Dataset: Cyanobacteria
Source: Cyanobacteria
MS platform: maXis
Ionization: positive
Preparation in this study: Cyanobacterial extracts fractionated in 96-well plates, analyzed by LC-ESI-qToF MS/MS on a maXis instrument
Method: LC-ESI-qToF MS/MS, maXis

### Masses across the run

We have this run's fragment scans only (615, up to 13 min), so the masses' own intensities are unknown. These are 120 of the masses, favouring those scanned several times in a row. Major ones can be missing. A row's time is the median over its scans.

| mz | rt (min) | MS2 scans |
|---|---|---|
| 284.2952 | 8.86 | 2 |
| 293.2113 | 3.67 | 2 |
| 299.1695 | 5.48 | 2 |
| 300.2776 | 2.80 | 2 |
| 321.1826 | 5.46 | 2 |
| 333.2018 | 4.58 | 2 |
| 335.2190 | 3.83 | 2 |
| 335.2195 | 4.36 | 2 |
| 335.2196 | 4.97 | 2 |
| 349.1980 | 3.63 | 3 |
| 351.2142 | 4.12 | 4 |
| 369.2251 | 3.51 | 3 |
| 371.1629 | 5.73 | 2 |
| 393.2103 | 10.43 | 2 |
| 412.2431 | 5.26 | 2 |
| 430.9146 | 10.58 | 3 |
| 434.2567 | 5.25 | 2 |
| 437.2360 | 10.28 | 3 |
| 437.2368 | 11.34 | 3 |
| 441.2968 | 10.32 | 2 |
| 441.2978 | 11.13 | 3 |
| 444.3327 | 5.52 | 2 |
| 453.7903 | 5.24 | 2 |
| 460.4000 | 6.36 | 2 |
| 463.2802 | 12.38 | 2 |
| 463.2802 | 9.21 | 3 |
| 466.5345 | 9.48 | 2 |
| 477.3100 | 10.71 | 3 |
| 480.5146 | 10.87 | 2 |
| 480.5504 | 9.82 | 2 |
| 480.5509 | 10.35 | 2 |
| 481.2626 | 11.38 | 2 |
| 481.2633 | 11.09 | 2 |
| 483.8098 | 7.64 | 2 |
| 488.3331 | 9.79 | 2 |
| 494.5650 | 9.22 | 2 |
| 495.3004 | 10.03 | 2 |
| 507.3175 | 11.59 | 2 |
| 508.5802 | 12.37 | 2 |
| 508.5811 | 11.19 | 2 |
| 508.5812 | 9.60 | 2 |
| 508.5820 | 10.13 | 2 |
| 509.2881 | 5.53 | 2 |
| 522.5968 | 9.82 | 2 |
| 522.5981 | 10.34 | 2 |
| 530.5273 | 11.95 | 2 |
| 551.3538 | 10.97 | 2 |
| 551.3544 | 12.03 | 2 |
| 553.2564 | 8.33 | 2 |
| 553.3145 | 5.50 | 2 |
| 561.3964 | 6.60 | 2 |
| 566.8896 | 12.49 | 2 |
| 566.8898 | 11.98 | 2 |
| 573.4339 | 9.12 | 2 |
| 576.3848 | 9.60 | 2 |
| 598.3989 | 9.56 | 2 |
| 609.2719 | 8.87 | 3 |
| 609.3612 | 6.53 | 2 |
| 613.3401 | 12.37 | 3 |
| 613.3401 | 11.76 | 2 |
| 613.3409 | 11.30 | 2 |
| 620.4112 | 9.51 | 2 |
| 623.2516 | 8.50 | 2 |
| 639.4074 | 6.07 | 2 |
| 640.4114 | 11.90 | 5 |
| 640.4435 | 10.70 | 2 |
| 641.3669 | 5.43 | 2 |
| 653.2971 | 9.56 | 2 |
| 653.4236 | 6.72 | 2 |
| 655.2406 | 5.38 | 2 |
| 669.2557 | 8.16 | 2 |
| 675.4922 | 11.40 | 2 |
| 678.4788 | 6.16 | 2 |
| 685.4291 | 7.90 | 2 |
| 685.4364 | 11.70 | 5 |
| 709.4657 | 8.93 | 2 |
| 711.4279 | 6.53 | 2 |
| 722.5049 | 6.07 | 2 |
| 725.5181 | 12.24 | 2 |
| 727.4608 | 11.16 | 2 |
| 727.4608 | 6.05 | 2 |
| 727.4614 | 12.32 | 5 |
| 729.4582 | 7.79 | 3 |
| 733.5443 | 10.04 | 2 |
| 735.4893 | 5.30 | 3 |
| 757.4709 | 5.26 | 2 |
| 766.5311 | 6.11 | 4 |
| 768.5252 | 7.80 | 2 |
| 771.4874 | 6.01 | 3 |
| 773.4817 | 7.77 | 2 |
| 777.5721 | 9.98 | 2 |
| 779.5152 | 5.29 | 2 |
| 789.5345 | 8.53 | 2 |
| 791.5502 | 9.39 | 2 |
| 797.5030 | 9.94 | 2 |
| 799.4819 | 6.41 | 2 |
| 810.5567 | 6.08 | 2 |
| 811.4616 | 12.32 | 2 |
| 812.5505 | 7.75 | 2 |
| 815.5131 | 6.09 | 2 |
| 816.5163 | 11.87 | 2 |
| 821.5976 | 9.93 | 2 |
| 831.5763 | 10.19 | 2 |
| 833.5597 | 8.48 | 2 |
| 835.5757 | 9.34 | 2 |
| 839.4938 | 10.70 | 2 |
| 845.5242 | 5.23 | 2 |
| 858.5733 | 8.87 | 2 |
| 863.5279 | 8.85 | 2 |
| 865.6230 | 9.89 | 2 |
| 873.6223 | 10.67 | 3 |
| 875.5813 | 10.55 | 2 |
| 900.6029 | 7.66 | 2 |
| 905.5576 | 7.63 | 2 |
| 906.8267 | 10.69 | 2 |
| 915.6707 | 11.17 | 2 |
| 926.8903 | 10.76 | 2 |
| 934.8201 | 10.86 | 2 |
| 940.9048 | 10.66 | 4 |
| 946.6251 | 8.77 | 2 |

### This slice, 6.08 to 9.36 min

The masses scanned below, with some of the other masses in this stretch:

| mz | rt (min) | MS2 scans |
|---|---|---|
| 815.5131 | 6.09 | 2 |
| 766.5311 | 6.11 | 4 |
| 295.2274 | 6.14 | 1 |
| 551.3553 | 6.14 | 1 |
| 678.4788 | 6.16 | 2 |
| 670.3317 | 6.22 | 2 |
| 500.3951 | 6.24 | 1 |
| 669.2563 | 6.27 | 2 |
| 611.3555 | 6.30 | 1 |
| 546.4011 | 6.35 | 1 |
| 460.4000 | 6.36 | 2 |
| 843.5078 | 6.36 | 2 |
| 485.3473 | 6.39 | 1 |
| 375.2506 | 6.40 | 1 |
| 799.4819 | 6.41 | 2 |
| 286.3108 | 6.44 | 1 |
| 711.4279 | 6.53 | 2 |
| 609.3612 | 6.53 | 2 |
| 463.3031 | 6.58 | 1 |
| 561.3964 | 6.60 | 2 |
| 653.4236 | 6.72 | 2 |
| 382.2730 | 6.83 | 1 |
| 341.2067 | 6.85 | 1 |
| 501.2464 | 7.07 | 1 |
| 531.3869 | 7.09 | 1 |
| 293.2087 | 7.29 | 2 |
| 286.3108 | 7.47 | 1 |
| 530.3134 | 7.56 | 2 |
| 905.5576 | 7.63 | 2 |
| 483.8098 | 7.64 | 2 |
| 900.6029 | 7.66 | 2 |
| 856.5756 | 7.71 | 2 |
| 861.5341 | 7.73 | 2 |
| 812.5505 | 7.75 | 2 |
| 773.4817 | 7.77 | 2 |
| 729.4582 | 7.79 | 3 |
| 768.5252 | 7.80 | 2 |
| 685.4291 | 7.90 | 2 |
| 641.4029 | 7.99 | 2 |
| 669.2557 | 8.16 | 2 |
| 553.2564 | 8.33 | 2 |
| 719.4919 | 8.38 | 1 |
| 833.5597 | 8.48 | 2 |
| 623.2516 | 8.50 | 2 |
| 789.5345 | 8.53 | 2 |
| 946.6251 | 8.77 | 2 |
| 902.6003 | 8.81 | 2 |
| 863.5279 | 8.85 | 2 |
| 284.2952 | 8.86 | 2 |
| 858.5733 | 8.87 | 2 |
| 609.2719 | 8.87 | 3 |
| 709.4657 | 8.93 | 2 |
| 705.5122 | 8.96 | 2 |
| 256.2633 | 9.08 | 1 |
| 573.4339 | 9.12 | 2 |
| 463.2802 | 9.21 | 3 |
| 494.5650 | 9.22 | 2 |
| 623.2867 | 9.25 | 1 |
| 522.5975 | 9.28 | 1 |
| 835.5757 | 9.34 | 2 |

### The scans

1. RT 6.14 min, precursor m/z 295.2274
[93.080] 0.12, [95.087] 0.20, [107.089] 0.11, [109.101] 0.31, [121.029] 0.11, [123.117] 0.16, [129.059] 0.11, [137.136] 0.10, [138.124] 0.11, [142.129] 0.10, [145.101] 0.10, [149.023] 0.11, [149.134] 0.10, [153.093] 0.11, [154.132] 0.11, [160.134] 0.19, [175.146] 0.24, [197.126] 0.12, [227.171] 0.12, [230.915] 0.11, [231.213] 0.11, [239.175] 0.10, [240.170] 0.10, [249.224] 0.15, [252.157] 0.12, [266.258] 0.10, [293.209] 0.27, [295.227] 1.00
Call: Ion formula probably C18H31O3+.

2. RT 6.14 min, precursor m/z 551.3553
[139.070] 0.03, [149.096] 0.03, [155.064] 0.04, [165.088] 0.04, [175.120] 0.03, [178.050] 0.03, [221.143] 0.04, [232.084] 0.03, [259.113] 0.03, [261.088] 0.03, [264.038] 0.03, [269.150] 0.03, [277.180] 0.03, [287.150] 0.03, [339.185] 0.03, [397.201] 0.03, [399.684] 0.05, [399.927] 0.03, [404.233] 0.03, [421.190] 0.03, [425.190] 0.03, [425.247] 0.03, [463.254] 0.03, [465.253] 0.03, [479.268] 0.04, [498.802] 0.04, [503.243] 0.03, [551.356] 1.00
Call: Ion formula probably C29H52NaO8+. Another ion of the same compound would help confirm this.

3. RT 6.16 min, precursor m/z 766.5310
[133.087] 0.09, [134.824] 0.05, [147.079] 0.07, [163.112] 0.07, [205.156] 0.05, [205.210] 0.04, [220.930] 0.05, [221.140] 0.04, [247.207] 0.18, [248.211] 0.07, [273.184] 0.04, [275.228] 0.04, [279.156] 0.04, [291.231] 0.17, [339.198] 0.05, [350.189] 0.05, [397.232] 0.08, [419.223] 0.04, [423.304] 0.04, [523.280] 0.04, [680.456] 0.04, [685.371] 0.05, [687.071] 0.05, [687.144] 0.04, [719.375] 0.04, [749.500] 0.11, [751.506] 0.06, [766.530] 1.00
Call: Ion formula probably C39H76NO13+. Estimated probability 0.60.
Peak formulas, by exact mass: 133.087: C6H13O3+; 147.079: C10H11O+; 163.112: C11H15O+; 221.140: C10H21O5+; 247.207: C17H27O+; 273.184: C18H25O2+; 279.156: C16H23O4+; 291.231: C19H31O2+; 350.189: C26H24N+; 523.280: C24H43O12+; 680.456: C34H66NO12+ (C5H10O lost); 749.500: C39H73O13+ (NH3 lost); 766.530: precursor

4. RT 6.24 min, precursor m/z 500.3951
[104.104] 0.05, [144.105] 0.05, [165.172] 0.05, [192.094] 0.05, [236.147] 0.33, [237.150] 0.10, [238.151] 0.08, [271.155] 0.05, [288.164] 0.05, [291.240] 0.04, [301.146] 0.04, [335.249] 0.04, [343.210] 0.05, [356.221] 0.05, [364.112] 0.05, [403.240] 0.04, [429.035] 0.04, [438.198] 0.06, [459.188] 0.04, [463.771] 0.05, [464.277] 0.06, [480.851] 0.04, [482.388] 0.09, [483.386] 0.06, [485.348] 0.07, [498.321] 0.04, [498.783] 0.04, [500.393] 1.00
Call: Ion formula probably C28H54NO6+.

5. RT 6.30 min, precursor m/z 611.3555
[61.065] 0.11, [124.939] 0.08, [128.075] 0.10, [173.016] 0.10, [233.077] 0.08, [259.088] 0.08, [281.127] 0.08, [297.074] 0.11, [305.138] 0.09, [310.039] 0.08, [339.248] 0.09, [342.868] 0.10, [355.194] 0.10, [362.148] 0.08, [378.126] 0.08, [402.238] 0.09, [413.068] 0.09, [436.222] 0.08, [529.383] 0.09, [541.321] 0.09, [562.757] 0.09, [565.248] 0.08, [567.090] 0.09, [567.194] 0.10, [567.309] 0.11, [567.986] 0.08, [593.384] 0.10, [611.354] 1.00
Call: Ion formula probably C31H56KO9+. Another ion of the same compound would help confirm this.

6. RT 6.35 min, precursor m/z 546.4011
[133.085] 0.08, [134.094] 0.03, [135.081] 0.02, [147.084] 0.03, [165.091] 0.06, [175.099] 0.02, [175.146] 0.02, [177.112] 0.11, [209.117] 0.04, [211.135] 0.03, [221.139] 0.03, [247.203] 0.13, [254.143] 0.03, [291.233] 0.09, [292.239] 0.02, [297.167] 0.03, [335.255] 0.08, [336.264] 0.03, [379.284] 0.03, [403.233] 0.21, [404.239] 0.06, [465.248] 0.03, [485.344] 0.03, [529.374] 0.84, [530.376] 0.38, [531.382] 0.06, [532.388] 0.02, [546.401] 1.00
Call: Likely formula C29H52O8 ([M+NH4]+, ion C29H56NO8+). A better scan would help confirm this. Estimated probability 0.80.
Peak formulas, by exact mass: 165.091: C10H13O2+; 209.117: C12H17O3+; 247.203: C17H27O+; 291.233: C19H31O2+; 403.233: C20H35O8+; 529.374: C29H53O8+ (NH3 lost); 546.401: precursor
Ranked candidates for C29H52O8 [M+NH4]+: CCCCCCC(C)(C)c1ccc(OCCOCCOCCOCCOCCOCCOCCO)cc1 0.15; CCCCCCCCCc1ccc(OCCOCCOCCOCCOCCOCCOCCO)cc1 0.09; something else 0.76

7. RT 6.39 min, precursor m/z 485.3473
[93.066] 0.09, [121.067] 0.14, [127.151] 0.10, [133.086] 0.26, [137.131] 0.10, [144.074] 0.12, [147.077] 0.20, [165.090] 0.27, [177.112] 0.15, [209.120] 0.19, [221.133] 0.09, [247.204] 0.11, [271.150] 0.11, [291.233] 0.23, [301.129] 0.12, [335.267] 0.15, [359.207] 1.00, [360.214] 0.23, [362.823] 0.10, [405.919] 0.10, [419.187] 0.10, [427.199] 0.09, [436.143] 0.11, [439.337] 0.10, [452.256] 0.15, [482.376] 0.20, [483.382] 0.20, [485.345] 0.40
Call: Ion formula probably C27H49O7+. Estimated probability 0.81.
Peak formulas, by exact mass: 137.131: C10H17+; 165.090: C10H13O2+; 221.133: C17H17+; 247.204: C17H27O+; 291.233: C19H31O2+; 301.129: C14H21O7+; 359.207: C18H31O7+; 439.337: C26H47O5+ (CH2O2 lost); 485.345: precursor
Ranked candidates for C27H48O7 [M+H]+: CCCCCCCCCc1ccc(OCCOCCOCCOCCOCCOCCO)cc1 0.38; CCCCCCCCCc1ccccc1OCCOCCOCCOCCOCCOCCO 0.07; CCCCCCCCCOCCOCCOCCOCCOCCOCCOc1ccccc1 0.04; CCCCCCC(C)(C)c1ccc(OCCOCCOCCOCCOCCOCCO)cc1 0.04; CCCCCC(C)(CC)c1ccc(OCCOCCOCCOCCOCCOCCO)cc1 0.04; something else 0.43

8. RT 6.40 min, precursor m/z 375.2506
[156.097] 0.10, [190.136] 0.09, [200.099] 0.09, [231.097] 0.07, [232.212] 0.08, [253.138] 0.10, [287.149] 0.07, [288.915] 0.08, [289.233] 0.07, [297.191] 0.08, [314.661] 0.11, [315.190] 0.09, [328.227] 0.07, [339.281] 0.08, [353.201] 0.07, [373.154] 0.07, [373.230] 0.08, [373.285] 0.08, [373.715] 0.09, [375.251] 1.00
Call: Ion formula probably C21H36NaO4+. Another ion of the same compound would help confirm this.

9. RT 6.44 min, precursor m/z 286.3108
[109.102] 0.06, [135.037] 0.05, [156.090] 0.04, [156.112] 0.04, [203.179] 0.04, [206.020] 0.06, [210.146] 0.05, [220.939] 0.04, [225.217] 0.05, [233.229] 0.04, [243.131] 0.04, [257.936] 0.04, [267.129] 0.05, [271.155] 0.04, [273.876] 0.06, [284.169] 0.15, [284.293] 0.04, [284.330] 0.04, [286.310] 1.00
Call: Ion formula probably C18H40NO+. A better scan would help confirm this.

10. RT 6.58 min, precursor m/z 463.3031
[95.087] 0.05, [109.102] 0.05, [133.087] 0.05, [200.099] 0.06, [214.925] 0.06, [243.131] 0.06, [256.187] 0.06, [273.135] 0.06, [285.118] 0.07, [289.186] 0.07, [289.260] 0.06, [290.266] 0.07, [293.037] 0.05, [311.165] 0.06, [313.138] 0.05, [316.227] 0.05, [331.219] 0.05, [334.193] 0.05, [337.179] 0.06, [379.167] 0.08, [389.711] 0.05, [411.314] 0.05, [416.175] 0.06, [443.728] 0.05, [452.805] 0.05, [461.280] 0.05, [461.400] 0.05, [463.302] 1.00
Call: Ion formula probably C25H44NaO6+. Another ion of the same compound would help confirm this.

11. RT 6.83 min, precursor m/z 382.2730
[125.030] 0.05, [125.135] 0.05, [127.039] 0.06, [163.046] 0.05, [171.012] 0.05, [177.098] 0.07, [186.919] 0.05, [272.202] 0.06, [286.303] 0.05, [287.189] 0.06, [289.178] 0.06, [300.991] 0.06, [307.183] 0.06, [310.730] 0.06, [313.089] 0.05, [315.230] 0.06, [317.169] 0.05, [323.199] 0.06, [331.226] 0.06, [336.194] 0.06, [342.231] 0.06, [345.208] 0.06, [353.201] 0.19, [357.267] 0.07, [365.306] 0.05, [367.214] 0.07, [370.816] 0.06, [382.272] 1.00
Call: Composition C23H37NNaO2+; not identified further. Another ion of the same compound would help confirm this.

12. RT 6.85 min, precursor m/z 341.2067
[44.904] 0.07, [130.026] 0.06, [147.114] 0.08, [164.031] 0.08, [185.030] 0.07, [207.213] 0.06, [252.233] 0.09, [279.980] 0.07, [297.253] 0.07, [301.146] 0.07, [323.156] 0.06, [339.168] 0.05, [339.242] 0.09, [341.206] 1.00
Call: Ion formula probably C20H30NaO3+. Another ion of the same compound would help confirm this.

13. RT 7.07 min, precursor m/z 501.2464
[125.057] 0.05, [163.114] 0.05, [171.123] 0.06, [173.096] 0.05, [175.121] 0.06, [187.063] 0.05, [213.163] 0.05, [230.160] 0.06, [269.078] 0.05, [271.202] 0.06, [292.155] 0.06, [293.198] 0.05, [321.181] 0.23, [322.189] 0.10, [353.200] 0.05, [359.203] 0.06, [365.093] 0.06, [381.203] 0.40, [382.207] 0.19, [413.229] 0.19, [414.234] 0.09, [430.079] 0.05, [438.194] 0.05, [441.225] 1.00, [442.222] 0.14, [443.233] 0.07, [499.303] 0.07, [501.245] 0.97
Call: Ion formula probably C26H38NaO8+. A better scan would help confirm this. Estimated probability 0.72.
Peak formulas, by exact mass: 125.057: C5H10NaO2+; 173.096: C12H13O+; 271.202: C17H28NaO+; 293.198: C14H29O6+; 321.181: C20H26NaO2+; 441.225: C24H34NaO6+ (C2H4O2 lost); 501.245: precursor

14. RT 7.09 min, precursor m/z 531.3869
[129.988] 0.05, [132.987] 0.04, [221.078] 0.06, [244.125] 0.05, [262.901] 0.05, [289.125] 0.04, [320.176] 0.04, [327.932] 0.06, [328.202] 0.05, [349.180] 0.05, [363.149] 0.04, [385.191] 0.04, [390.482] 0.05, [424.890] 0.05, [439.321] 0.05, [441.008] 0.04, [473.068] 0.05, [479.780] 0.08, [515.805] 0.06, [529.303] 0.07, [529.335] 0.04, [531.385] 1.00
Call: Ion formula probably C27H56NaO8+. Another ion of the same compound would help confirm this.

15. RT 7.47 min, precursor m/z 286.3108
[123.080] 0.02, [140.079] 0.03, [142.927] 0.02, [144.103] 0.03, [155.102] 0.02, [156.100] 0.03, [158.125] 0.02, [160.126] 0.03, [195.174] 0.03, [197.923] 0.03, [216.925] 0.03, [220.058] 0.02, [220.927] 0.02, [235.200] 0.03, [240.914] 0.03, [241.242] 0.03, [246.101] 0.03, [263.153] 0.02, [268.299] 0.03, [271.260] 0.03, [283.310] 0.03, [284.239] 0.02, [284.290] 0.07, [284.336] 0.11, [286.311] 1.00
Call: Ion formula probably C18H40NO+. A better scan would help confirm this.

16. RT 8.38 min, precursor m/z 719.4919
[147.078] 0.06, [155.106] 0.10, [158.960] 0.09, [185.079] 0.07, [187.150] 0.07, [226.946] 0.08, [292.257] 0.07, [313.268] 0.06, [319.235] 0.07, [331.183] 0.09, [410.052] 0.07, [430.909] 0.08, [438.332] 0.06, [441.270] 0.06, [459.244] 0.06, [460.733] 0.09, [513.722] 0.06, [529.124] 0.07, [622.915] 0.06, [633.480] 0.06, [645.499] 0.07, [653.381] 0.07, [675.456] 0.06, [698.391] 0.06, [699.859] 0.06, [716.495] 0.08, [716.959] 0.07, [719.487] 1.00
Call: Composition C36H72NaO12+; not identified further. Another ion of the same compound would help confirm this.

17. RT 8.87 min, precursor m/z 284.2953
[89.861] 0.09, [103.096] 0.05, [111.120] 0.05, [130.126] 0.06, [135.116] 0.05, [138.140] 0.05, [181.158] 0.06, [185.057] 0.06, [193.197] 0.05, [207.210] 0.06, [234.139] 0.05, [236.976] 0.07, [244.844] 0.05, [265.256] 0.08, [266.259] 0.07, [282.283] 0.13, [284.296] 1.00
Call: Ion formula probably C18H38NO+.

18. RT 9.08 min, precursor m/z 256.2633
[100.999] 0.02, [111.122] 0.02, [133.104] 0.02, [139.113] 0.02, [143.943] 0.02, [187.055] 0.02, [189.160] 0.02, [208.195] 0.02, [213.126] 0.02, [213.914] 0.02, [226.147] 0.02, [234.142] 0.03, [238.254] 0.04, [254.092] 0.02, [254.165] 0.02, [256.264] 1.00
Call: Ion formula probably C16H34NO+. A better scan would help confirm this.

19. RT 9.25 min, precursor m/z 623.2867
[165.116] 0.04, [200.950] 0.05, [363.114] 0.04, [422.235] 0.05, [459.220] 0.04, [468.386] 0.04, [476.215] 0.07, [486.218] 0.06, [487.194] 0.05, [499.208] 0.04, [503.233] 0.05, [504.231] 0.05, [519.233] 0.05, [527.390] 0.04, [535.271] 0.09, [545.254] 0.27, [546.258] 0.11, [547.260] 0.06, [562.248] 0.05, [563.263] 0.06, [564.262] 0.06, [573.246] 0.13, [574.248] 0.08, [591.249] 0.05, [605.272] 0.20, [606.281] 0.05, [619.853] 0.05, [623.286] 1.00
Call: Likely formula C36H38N4O6 ([M+H]+, ion C36H39N4O6+). Estimated probability 0.83. Likely class: Tetrapyrroles and derivatives. A better scan would help confirm this.
Peak formulas, by exact mass: 363.114: C24H15N2O2+; 486.218: C32H28N3O2+; 499.208: C31H31O6+; 504.231: C32H30N3O3+; 535.271: C33H35N4O3+ (C3H4O3 lost); 545.254: C34H33N4O3+ (C2H6O3 lost); 563.263: C34H35N4O4+ (C2H4O2 lost); 573.246: C35H33N4O4+; 605.272: C36H37N4O5+ (H2O lost); 623.286: precursor

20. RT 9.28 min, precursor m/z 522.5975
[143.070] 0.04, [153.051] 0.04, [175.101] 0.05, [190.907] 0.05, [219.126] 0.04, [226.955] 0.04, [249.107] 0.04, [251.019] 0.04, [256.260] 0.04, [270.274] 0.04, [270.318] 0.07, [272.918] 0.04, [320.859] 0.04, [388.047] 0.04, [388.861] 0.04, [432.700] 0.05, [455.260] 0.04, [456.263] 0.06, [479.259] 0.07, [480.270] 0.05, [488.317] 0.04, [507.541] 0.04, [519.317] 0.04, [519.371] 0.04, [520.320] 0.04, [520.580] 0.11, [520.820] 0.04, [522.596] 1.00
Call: Ion formula probably C36H76N+.

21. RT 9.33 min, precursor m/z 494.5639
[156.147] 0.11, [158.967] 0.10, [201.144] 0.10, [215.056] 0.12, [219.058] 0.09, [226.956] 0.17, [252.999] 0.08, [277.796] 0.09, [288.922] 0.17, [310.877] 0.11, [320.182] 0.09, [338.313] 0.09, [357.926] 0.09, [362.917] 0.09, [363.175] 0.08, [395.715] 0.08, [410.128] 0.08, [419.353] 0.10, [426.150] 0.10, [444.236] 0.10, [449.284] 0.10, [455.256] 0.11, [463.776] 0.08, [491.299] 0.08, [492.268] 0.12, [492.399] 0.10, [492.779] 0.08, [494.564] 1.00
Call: Ion formula probably C34H72N+. A better scan would help confirm this.

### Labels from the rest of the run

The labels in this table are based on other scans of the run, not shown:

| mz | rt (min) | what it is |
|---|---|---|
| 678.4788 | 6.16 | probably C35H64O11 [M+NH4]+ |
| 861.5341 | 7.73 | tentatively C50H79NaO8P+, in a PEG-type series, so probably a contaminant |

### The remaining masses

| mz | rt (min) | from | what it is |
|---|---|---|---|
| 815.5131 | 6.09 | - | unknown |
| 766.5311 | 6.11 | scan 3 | tentatively C39H76NO13+ |
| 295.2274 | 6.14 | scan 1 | tentatively C18H31O3+ |
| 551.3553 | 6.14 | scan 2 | tentatively C29H52NaO8+ |
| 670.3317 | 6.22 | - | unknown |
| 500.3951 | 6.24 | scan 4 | tentatively C28H54NO6+ |
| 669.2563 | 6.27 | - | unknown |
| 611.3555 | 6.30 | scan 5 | tentatively C31H56KO9+ |
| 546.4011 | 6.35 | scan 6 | probably C29H52O8 [M+NH4]+ |
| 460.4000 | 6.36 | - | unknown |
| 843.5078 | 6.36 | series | probably a PEG-type polymer or detergent, in a series with steps of C2H4O |
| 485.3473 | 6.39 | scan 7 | tentatively C27H49O7+ |
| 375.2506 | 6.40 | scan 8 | tentatively C21H36NaO4+ |
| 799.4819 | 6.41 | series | probably a PEG-type polymer or detergent, in a series with steps of C2H4O |
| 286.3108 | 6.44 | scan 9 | tentatively C18H40NO+ |
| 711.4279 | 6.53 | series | probably a PEG-type polymer or detergent, in a series with steps of C2H4O |
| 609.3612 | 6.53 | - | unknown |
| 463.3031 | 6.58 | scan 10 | tentatively C25H44NaO6+ |
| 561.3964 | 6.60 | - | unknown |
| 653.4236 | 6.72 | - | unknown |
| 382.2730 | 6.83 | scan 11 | probably C23H37NNaO2+ |
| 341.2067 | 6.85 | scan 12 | tentatively C20H30NaO3+ |
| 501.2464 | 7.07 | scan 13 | tentatively C26H38NaO8+ |
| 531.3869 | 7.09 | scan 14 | tentatively C27H56NaO8+ |
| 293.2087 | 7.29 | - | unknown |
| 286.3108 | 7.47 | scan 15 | tentatively C18H40NO+ |
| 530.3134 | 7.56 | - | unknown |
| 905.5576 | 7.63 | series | probably a PEG-type polymer or detergent, in a series with steps of C2H4O |
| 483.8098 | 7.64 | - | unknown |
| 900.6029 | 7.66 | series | probably a PEG-type polymer or detergent, in a series with steps of C2H4O |
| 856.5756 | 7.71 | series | probably a PEG-type polymer or detergent, in a series with steps of C2H4O |
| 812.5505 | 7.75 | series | probably a PEG-type polymer or detergent, in a series with steps of C2H4O |
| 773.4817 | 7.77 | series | probably a PEG-type polymer or detergent, in a series with steps of C2H4O |
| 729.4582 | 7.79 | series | probably a PEG-type polymer or detergent, in a series with steps of C2H4O |
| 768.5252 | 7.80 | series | probably a PEG-type polymer or detergent, in a series with steps of C2H4O |
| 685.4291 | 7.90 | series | probably a PEG-type polymer or detergent, in a series with steps of C2H4O |
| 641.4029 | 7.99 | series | probably a PEG-type polymer or detergent, in a series with steps of C2H4O |
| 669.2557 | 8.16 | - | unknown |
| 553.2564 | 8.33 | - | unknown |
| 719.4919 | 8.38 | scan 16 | probably C36H72NaO12+ |
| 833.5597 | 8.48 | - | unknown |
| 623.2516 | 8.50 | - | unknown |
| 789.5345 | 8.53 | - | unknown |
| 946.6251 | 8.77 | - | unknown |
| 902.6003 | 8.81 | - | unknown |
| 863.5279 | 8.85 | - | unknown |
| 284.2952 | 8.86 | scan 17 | tentatively C18H38NO+ |
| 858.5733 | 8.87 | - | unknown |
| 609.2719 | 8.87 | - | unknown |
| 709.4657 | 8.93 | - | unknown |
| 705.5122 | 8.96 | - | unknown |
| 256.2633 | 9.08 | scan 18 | tentatively C16H34NO+ |
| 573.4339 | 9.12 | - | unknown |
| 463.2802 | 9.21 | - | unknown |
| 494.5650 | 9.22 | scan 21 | tentatively C34H72N+ |
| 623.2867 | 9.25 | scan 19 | probably C36H38N4O6 [M+H]+ |
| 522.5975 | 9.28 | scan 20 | tentatively C36H76N+ |
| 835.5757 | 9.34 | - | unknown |